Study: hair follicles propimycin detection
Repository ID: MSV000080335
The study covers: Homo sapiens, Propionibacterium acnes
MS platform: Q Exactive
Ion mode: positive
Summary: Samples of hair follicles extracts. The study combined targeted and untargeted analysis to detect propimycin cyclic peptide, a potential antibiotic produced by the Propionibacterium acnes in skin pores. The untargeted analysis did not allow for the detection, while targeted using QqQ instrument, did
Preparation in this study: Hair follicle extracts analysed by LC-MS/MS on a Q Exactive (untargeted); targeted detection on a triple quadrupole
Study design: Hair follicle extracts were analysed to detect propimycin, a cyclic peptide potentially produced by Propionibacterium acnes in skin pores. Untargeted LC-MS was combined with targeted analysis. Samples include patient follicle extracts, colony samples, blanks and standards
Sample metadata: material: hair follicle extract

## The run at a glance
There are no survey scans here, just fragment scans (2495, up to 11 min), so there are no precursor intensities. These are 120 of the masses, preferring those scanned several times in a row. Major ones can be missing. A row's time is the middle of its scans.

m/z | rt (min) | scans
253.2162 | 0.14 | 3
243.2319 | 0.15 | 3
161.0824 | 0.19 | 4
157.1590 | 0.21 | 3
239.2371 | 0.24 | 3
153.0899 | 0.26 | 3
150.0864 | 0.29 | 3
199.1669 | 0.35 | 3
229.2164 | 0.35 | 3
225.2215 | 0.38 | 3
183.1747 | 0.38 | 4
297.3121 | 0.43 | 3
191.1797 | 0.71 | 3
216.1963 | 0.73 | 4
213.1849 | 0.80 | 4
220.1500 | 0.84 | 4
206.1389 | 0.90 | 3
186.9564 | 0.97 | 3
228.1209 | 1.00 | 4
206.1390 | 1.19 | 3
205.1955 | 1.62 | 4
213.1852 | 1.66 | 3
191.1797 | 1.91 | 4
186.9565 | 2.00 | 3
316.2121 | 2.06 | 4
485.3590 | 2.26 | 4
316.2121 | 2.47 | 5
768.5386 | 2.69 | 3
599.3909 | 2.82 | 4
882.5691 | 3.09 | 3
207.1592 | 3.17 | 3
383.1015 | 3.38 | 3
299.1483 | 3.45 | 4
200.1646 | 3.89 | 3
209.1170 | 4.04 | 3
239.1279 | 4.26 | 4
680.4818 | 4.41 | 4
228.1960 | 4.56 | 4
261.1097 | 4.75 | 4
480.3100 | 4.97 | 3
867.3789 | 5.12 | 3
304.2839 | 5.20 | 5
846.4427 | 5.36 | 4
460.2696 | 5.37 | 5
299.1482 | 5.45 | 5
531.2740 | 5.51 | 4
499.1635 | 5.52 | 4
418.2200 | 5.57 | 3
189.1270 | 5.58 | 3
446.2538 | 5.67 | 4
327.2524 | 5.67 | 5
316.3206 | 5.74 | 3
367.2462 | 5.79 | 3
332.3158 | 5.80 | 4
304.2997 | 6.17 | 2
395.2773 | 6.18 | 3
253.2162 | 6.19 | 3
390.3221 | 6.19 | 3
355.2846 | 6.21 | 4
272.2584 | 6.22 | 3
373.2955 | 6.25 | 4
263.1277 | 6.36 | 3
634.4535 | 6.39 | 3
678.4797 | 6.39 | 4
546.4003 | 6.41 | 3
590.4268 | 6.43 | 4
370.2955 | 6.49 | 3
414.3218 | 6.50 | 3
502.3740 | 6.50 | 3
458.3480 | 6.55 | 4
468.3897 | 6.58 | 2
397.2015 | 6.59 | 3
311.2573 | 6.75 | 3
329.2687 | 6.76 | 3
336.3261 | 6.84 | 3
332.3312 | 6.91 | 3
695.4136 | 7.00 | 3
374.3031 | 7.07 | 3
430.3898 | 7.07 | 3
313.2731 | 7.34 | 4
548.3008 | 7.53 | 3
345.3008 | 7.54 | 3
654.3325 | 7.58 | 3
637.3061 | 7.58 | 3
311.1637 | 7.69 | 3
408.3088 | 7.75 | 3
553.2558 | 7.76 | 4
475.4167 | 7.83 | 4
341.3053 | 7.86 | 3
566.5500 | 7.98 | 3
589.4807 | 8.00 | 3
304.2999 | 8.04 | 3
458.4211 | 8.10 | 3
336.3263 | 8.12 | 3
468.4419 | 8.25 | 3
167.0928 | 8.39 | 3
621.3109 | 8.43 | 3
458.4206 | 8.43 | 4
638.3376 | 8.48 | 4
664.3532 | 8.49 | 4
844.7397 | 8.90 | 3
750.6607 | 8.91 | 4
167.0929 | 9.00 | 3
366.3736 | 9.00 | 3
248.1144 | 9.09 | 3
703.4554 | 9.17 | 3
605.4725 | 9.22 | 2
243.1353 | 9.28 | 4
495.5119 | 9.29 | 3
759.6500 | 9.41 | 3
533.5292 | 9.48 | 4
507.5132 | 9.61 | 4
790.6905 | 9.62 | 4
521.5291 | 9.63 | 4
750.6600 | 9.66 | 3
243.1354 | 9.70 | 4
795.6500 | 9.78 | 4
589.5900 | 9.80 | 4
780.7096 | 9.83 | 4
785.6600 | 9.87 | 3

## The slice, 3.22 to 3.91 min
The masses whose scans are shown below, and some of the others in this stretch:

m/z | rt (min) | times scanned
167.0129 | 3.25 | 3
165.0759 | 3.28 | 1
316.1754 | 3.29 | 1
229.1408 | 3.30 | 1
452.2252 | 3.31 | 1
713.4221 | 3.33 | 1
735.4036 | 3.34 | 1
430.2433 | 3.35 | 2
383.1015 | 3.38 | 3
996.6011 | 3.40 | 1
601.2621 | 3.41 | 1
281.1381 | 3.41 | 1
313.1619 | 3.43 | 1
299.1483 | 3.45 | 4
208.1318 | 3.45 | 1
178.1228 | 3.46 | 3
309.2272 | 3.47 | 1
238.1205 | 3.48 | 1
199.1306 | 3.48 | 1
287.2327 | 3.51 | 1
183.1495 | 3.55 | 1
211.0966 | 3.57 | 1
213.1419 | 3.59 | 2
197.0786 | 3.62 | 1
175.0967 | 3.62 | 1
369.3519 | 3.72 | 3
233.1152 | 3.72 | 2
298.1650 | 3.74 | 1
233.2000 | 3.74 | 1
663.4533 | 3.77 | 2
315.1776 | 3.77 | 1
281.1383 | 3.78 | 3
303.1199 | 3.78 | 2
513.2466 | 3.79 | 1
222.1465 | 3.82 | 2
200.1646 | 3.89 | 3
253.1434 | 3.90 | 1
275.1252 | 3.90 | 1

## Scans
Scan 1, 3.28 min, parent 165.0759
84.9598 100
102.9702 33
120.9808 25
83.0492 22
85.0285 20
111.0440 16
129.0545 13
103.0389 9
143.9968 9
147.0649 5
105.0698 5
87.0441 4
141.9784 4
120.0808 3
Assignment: Fragments: 85.0285 C4H5O2+, 83.0492 C5H7O+. C6H13O5+; most likely C6H12O5 as [M+H]+. No structure assigned. Some main peaks are unassigned, so the spectrum may be mixed.

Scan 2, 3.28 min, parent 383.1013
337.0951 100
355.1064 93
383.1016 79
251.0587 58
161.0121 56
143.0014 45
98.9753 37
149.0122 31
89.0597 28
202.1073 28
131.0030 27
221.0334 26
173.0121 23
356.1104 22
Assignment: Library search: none. Candidate ion formulas, none certain: C15H19N4O6S+ 0.39; C17H20ClN2O6+ 0.17. Precursor loses CO to 355.1064, CH2O2 to 337.0951, C5H8O4 to 251.0587. Fragments with one fitting formula: 89.0597 C4H9O2+. Often a marker: 89.0597 (polyethylene glycol unit); isomers are possible.

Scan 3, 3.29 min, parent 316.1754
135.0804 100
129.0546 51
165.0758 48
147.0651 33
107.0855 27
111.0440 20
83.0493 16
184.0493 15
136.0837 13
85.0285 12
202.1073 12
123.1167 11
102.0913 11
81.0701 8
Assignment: Peaks explained: 135.0804 C9H11O+, 129.0546 C6H9O3+. C15H26NO6+; most likely C15H22O6 as [M+NH4]+. No structure assigned. (p = 0.99)

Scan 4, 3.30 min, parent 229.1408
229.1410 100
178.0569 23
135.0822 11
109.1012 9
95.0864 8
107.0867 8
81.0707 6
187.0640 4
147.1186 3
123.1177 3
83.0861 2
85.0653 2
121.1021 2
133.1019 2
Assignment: Best ion formula, uncertain: C10H22NaO4+. Another ion of the same compound would help confirm this.

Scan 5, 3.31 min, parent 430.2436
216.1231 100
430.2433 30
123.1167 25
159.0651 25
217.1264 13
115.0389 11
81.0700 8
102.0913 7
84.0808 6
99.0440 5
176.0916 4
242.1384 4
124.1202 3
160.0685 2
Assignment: Assigned ions: 216.1231 C10H18NO4+, 159.0651 C7H11O4+, 115.0389 C5H7O3+, 102.0913 C5H12NO+, 84.0808 C5H10N+, 81.0700 C6H9+. Likely COC(=O)CCC(=O)OCCN1C(C)(C)CC(OC(=O)CCC(=O)OC)CC1(C)C (C21H35NO8, [M+H]+). (p = 0.78). Class: Carboxylic acids and derivatives.
Structure candidates for C21H35NO8 [M+H]+, most likely first: COC(=O)CCC(=O)OCCN1C(C)(C)CC(OC(=O)CCC(=O)OC)CC1(C)C 0.78; something else 0.22

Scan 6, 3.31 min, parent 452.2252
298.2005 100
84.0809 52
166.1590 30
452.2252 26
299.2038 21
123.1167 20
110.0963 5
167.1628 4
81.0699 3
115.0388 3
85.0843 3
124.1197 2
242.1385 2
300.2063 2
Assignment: Elutes with scan 5, and the two masses fit one molecule, C21H35NO8, as [M+H]+ there and [M+Na]+ here. Fragments: 166.1590 C11H20N+, 110.0963 C7H12N+, 84.0809 C5H10N+. Tentatively COC(=O)CCC(=O)OCCN1C(C)(C)CC(OC(=O)CCC(=O)OC)CC1(C)C (C21H35NO8, [M+Na]+). (p = 0.52).
Structure candidates for C21H35NO8 [M+Na]+, most likely first: COC(=O)CCC(=O)OCCN1C(C)(C)CC(OC(=O)CCC(=O)OC)CC1(C)C 0.52; something else 0.48

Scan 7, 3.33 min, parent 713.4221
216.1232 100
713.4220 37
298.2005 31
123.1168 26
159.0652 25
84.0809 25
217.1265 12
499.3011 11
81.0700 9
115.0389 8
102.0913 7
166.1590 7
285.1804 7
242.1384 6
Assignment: Fragment formulas: 499.3011 C25H43N2O8+, 298.2005 C16H28NO4+, 216.1232 C10H18NO4+, 159.0652 C7H11O4+, 84.0809 C5H10N+, 81.0700 C6H9+. Best ion formula, uncertain: C36H61N2O12+. (p = 0.67)

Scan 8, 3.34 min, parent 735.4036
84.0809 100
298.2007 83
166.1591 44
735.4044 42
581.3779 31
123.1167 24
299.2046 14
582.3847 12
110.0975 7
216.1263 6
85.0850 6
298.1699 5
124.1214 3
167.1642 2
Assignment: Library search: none. No formula scored well. Fragments with one fitting formula: 166.1591 C11H20N+, 84.0809 C5H10N+. Often a marker: 84.0809 (lysine or pipecolate immonium); isomers are possible.

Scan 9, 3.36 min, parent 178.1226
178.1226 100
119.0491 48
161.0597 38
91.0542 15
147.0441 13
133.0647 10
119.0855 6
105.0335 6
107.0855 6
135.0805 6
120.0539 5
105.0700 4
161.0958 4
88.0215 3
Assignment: Peaks explained: 119.0491 C8H7O+, 91.0542 C7H7+. Ion formula C11H16NO+; adduct and structure open. (p = 1.00)

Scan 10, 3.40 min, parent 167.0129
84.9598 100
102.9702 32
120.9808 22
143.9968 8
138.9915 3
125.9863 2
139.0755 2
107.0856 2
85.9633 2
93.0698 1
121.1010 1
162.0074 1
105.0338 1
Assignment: Reads as inorganic or metal-containing ion. (p = 0.80)

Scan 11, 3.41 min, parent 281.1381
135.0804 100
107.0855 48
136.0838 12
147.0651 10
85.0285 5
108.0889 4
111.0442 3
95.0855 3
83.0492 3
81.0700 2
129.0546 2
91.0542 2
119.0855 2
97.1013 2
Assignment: Peaks explained: 135.0804 C9H11O+, 107.0855 C8H11+. Ion formula C15H21O5+; adduct and structure open. (p = 0.99).
Structure candidates for C15H22O6 [M+H-H2O]+, most likely first: Cc1ccc(C2OC(CO)C(O)C(C(O)CO)O2)cc1C 0.09; Cc1ccc(C2OCC(O)C(C(O)C(O)CO)O2)c(C)c1 0.05; something else 0.86

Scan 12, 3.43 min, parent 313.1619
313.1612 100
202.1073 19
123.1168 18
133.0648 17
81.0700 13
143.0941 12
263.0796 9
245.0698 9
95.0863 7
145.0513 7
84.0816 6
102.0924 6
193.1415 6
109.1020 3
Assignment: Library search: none. No formula scored well. Fragments with one fitting formula: 109.1020 C8H13+, 95.0863 C7H11+, 84.0816 C5H10N+, 81.0700 C6H9+. Often a marker: 84.0816 (lysine or pipecolate immonium); isomers are possible.

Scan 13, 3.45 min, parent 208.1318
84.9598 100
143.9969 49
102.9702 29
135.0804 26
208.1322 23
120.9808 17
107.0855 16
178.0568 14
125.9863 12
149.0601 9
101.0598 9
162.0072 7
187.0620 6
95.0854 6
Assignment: Best ion formula, uncertain: C10H19NNaO2+. Another ion of the same compound would help confirm this. Some main peaks are unassigned, so the spectrum may be mixed.

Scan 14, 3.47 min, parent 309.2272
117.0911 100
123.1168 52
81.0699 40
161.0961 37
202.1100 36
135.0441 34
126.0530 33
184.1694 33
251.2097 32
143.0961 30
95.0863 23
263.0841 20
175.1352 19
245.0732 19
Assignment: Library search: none. Candidate ion formulas, none certain: C15H33O6+ 0.20. Fragments with one fitting formula: 95.0863 C7H11+, 81.0699 C6H9+.

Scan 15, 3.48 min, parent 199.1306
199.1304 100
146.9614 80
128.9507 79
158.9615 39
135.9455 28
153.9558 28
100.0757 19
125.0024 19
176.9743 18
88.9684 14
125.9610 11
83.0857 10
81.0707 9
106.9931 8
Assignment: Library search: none. No formula scored well.

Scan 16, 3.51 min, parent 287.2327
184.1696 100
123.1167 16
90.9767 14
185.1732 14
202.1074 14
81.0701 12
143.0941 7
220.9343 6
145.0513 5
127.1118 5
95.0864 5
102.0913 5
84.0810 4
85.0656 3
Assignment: Peaks explained: 184.1696 C11H22NO+, 127.1118 C8H15O+, 95.0864 C7H11+, 81.0701 C6H9+. Likely carboxymethyl-dimethyl-[3-(octanoylamino)propyl]azanium, CCCCCCCC(=O)NCCC[N+](C)(C)CC(=O)[O-] (C15H30N2O3, [M+H]+). (p = 0.76).
Structure candidates for C15H30N2O3 [M+H]+, most likely first: carboxymethyl-dimethyl-[3-(octanoylamino)propyl]azanium, CCCCCCCC(=O)NCCC[N+](C)(C)CC(=O)[O-] 0.76; something else 0.24

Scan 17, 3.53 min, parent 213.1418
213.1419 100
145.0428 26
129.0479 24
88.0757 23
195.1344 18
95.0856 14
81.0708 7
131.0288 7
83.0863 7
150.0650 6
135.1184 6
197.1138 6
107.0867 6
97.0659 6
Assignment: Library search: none. No formula scored well. Fragments with one fitting formula: 95.0856 C7H11+, 83.0863 C6H11+, 81.0708 C6H9+.

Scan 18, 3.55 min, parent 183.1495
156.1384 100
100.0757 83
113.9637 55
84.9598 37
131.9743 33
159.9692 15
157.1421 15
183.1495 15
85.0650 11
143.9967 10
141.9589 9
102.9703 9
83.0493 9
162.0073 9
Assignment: Best ion formula, uncertain: C10H19N2O+. The call may need more than this one scan. (p = 0.66)

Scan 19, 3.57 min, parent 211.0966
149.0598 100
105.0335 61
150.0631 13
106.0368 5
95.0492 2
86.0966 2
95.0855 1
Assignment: Fragments: 149.0598 C9H9O2+, 105.0335 C7H5O+. Likely 2-(2-Hydroxyethoxy)ethyl benzoate, O=C(OCCOCCO)c1ccccc1 (C11H14O4, [M+H]+). (p = 0.76). Class: Benzene and substituted derivatives.
Structure candidates for C11H14O4 [M+H]+, most likely first: 2-(2-Hydroxyethoxy)ethyl benzoate, O=C(OCCOCCO)c1ccccc1 0.76; something else 0.24

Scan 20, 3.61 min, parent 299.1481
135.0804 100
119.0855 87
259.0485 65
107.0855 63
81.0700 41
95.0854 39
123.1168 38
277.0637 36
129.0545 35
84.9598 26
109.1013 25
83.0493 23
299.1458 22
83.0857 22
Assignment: C15H23O6+; most likely C15H22O6 as [M+H]+. No structure assigned. This scan alone may not settle the call. (p = 0.88).
Structure candidates for C15H22O6 [M+H]+, most likely first: Cc1ccc(C2OCC(O)C(C(O)C(O)CO)O2)cc1C 0.14; Cc1ccc(C2OC(CO)C(O)C(C(O)CO)O2)cc1C 0.07; Cc1ccc(C2OCC(O)C(C(O)C(O)CO)O2)c(C)c1 0.05; something else 0.74

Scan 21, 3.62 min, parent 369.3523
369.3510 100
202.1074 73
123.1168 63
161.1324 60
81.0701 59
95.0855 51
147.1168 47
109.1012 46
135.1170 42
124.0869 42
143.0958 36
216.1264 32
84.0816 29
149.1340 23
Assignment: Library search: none. No formula scored well. Fragments with one fitting formula: 161.1324 C12H17+, 147.1168 C11H15+, 109.1012 C8H13+, 95.0855 C7H11+, 81.0701 C6H9+.

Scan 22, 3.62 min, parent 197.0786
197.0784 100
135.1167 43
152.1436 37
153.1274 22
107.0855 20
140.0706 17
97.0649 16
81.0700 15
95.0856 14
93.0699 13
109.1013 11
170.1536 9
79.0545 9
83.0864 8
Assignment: Ion formula C8H14NaO4+; adduct and structure open. Another ion of the same compound would help confirm this.

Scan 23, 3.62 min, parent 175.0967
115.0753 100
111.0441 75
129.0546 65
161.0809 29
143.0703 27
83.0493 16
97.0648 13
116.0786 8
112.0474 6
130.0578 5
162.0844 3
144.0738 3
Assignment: Assigned ions: 161.0809 C7H13O4+, 143.0703 C7H11O3+, 129.0546 C6H9O3+, 115.0753 C6H11O2+, 111.0441 C6H7O2+, 83.0493 C5H7O+. Likely Dimethyl adipate, COC(=O)CCCCC(=O)OC (C8H14O4, [M+H]+). (p = 0.76). Class: Fatty Acyls.
Structure candidates for C8H14O4 [M+H]+, most likely first: Dimethyl adipate, COC(=O)CCCCC(=O)OC 0.76; something else 0.24

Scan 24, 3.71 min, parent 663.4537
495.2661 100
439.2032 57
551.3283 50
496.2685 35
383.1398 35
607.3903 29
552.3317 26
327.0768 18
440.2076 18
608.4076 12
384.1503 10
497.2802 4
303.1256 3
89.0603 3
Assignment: Peaks explained: 607.3903 C38H56O4P+, 551.3283 C34H48O4P+, 495.2661 C30H40O4P+, 439.2032 C26H32O4P+, 383.1398 C22H24O4P+, 327.0768 C18H16O4P+. [M+H]+, C42H63O4P, CC(C)(C)c1ccc(OP(=O)(Oc2ccc(C(C)(C)C)cc2C(C)(C)C)Oc2ccc(C(C)(C)C)cc2C(C)(C)C)c(C(C)(C)C)c1, Tris(2,4-di-tert-butylphenyl)phosphate [level 2] Stereochemistry is not determined. Belongs to Organic acids and derivatives / Organic phosphoric acids and derivatives.

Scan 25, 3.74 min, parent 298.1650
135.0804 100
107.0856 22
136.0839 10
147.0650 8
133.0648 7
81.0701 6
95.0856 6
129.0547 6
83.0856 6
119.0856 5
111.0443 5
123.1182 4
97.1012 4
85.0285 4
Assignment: Assigned product ions: 135.0804 C9H11O+, 107.0856 C8H11+. C15H24NO5+; most likely C15H20O5 as [M+NH4]+. No structure assigned. (p = 0.99)

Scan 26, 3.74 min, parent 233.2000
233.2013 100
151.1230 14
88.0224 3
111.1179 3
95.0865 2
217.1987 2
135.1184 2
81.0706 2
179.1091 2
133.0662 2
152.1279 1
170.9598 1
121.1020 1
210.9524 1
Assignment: Assigned ions: 151.1230 C9H15N2+, 95.0865 C7H11+, 81.0706 C6H9+. C15H25N2+; most likely C15H24N2 as [M+H]+. No structure assigned. (p = 0.74)

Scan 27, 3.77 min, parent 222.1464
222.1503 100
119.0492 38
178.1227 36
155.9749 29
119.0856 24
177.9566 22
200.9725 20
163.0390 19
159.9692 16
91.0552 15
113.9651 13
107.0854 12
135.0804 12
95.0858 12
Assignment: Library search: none. No formula scored well. Fragments with one fitting formula: 95.0858 C7H11+.

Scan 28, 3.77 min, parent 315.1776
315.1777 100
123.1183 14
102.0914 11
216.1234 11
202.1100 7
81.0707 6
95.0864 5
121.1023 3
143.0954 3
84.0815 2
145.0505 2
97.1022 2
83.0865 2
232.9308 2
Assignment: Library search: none. No formula scored well. Fragments with one fitting formula: 102.0914 C5H12NO+, 95.0864 C7H11+, 84.0815 C5H10N+, 81.0707 C6H9+. Often a marker: 84.0815 (lysine or pipecolate immonium); isomers are possible.

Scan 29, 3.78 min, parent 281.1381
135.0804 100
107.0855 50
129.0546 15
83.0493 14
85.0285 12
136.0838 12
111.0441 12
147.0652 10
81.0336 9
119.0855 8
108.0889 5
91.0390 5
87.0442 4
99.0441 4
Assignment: Assigned product ions: 135.0804 C9H11O+, 129.0546 C6H9O3+, 111.0441 C6H7O2+, 107.0855 C8H11+, 85.0285 C4H5O2+, 83.0493 C5H7O+. Ion formula C15H21O5+; adduct and structure open. (p = 0.99).
Structure candidates for C15H22O6 [M+H-H2O]+, most likely first: Cc1ccc(C2OC(CO)C(O)C(C(O)CO)O2)cc1C 0.09; Cc1ccc(C2OCC(O)C(C(O)C(O)CO)O2)c(C)c1 0.05; something else 0.86

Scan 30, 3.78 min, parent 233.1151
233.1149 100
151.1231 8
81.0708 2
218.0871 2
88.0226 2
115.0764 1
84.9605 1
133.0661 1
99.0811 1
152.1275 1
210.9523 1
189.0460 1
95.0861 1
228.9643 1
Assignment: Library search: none. No formula scored well. Fragments with one fitting formula: 151.1231 C9H15N2+, 99.0811 C6H11O+, 95.0861 C7H11+, 81.0708 C6H9+.

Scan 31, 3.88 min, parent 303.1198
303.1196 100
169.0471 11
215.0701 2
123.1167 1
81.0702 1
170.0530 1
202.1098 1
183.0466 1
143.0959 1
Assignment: Appears at about the same time as scan 25, and the two masses fit one molecule, C15H20O5, as [M+NH4]+ there and [M+Na]+ here. That would make the ion C15H20NaO5+.

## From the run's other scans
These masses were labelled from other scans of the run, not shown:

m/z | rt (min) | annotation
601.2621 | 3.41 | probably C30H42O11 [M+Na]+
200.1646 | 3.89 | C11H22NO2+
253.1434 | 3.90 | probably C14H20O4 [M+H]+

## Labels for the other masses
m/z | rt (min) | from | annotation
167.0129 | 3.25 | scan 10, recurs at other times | probably an inorganic or metal-containing ion (perhaps background, or a peak's tail)
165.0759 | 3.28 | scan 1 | probably C6H12O5 [M+H]+ (the spectrum may be mixed)
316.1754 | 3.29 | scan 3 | probably C15H22O6 [M+NH4]+
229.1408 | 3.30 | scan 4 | tentatively C10H22NaO4+
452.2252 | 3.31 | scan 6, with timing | probably [M+Na]+ of the molecule that gives 430.2433 (C21H35NO8), usually a lab contaminant
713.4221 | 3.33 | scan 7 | tentatively C36H61N2O12+
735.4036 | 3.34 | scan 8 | not assigned
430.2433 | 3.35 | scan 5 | likely COC(=O)CCC(=O)OCCN1C(C)(C)CC(OC(=O)CCC(=O)OC)CC1(C)C, C21H35NO8 [M+H]+, usually a lab contaminant
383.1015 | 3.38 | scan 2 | not assigned
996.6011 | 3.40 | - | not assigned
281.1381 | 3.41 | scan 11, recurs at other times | C15H21O5+ (perhaps background, or a peak's tail)
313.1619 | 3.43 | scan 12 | not assigned
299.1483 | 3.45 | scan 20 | probably C15H22O6 [M+H]+
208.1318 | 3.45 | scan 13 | tentatively C10H19NNaO2+ (the spectrum may be mixed)
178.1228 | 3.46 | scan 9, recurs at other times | C11H16NO+ (perhaps background, or a peak's tail)
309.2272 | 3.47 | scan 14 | not assigned
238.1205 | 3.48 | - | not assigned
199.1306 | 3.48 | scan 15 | not assigned
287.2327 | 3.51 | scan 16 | likely carboxymethyl-dimethyl-[3-(octanoylamino)propyl]azanium, C15H30N2O3 [M+H]+, usually a lab contaminant
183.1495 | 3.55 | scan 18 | tentatively C10H19N2O+
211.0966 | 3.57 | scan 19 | likely 2-(2-Hydroxyethoxy)ethyl benzoate, C11H14O4 [M+H]+, usually a lab contaminant
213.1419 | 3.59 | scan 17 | not assigned
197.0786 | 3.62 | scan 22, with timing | probably [M+Na]+ of the molecule that gives 175.0967 (likely Dimethyl adipate), usually a lab contaminant
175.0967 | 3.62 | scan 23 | likely Dimethyl adipate, C8H14O4 [M+H]+, usually a lab contaminant
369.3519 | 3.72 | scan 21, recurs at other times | not assigned (perhaps background, or a peak's tail)
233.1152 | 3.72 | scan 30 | not assigned
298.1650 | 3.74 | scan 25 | probably C15H20O5 [M+NH4]+
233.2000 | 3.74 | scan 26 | probably C15H24N2 [M+H]+
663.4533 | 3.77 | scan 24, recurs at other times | putatively Tris(2,4-di-tert-butylphenyl)phosphate, C42H63O4P [M+H]+, usually a lab contaminant (perhaps background, or a peak's tail)
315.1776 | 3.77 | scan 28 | not assigned
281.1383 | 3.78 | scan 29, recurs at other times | C15H21O5+ (perhaps background, or a peak's tail)
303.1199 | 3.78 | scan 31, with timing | probably [M+Na]+ of the molecule that gives 298.1650 (C15H20O5)
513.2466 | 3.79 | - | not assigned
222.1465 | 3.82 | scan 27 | not assigned
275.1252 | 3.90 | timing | probably [M+Na]+ of the molecule that gives 253.1434 (C14H20O4)

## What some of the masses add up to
- At 3.35 min, 2 masses probably come from one molecule, likely COC(=O)CCC(=O)OCCN1C(C)(C)CC(OC(=O)CCC(=O)OC)CC1(C)C (C21H35NO8), usually a lab contaminant: 430.2433 [M+H]+ and 452.2252 [M+Na]+.
- At 3.62 min, 2 masses probably come from one molecule, likely Dimethyl adipate (C8H14O4), usually a lab contaminant: 175.0967 [M+H]+ and 197.0786 [M+Na]+.
- At 3.74 min, 2 masses probably come from one molecule, C15H20O5: 298.1650 [M+NH4]+ and 303.1199 [M+Na]+.
- At 3.90 min, 2 masses probably come from one molecule, C14H20O4: 253.1434 [M+H]+ and 275.1252 [M+Na]+.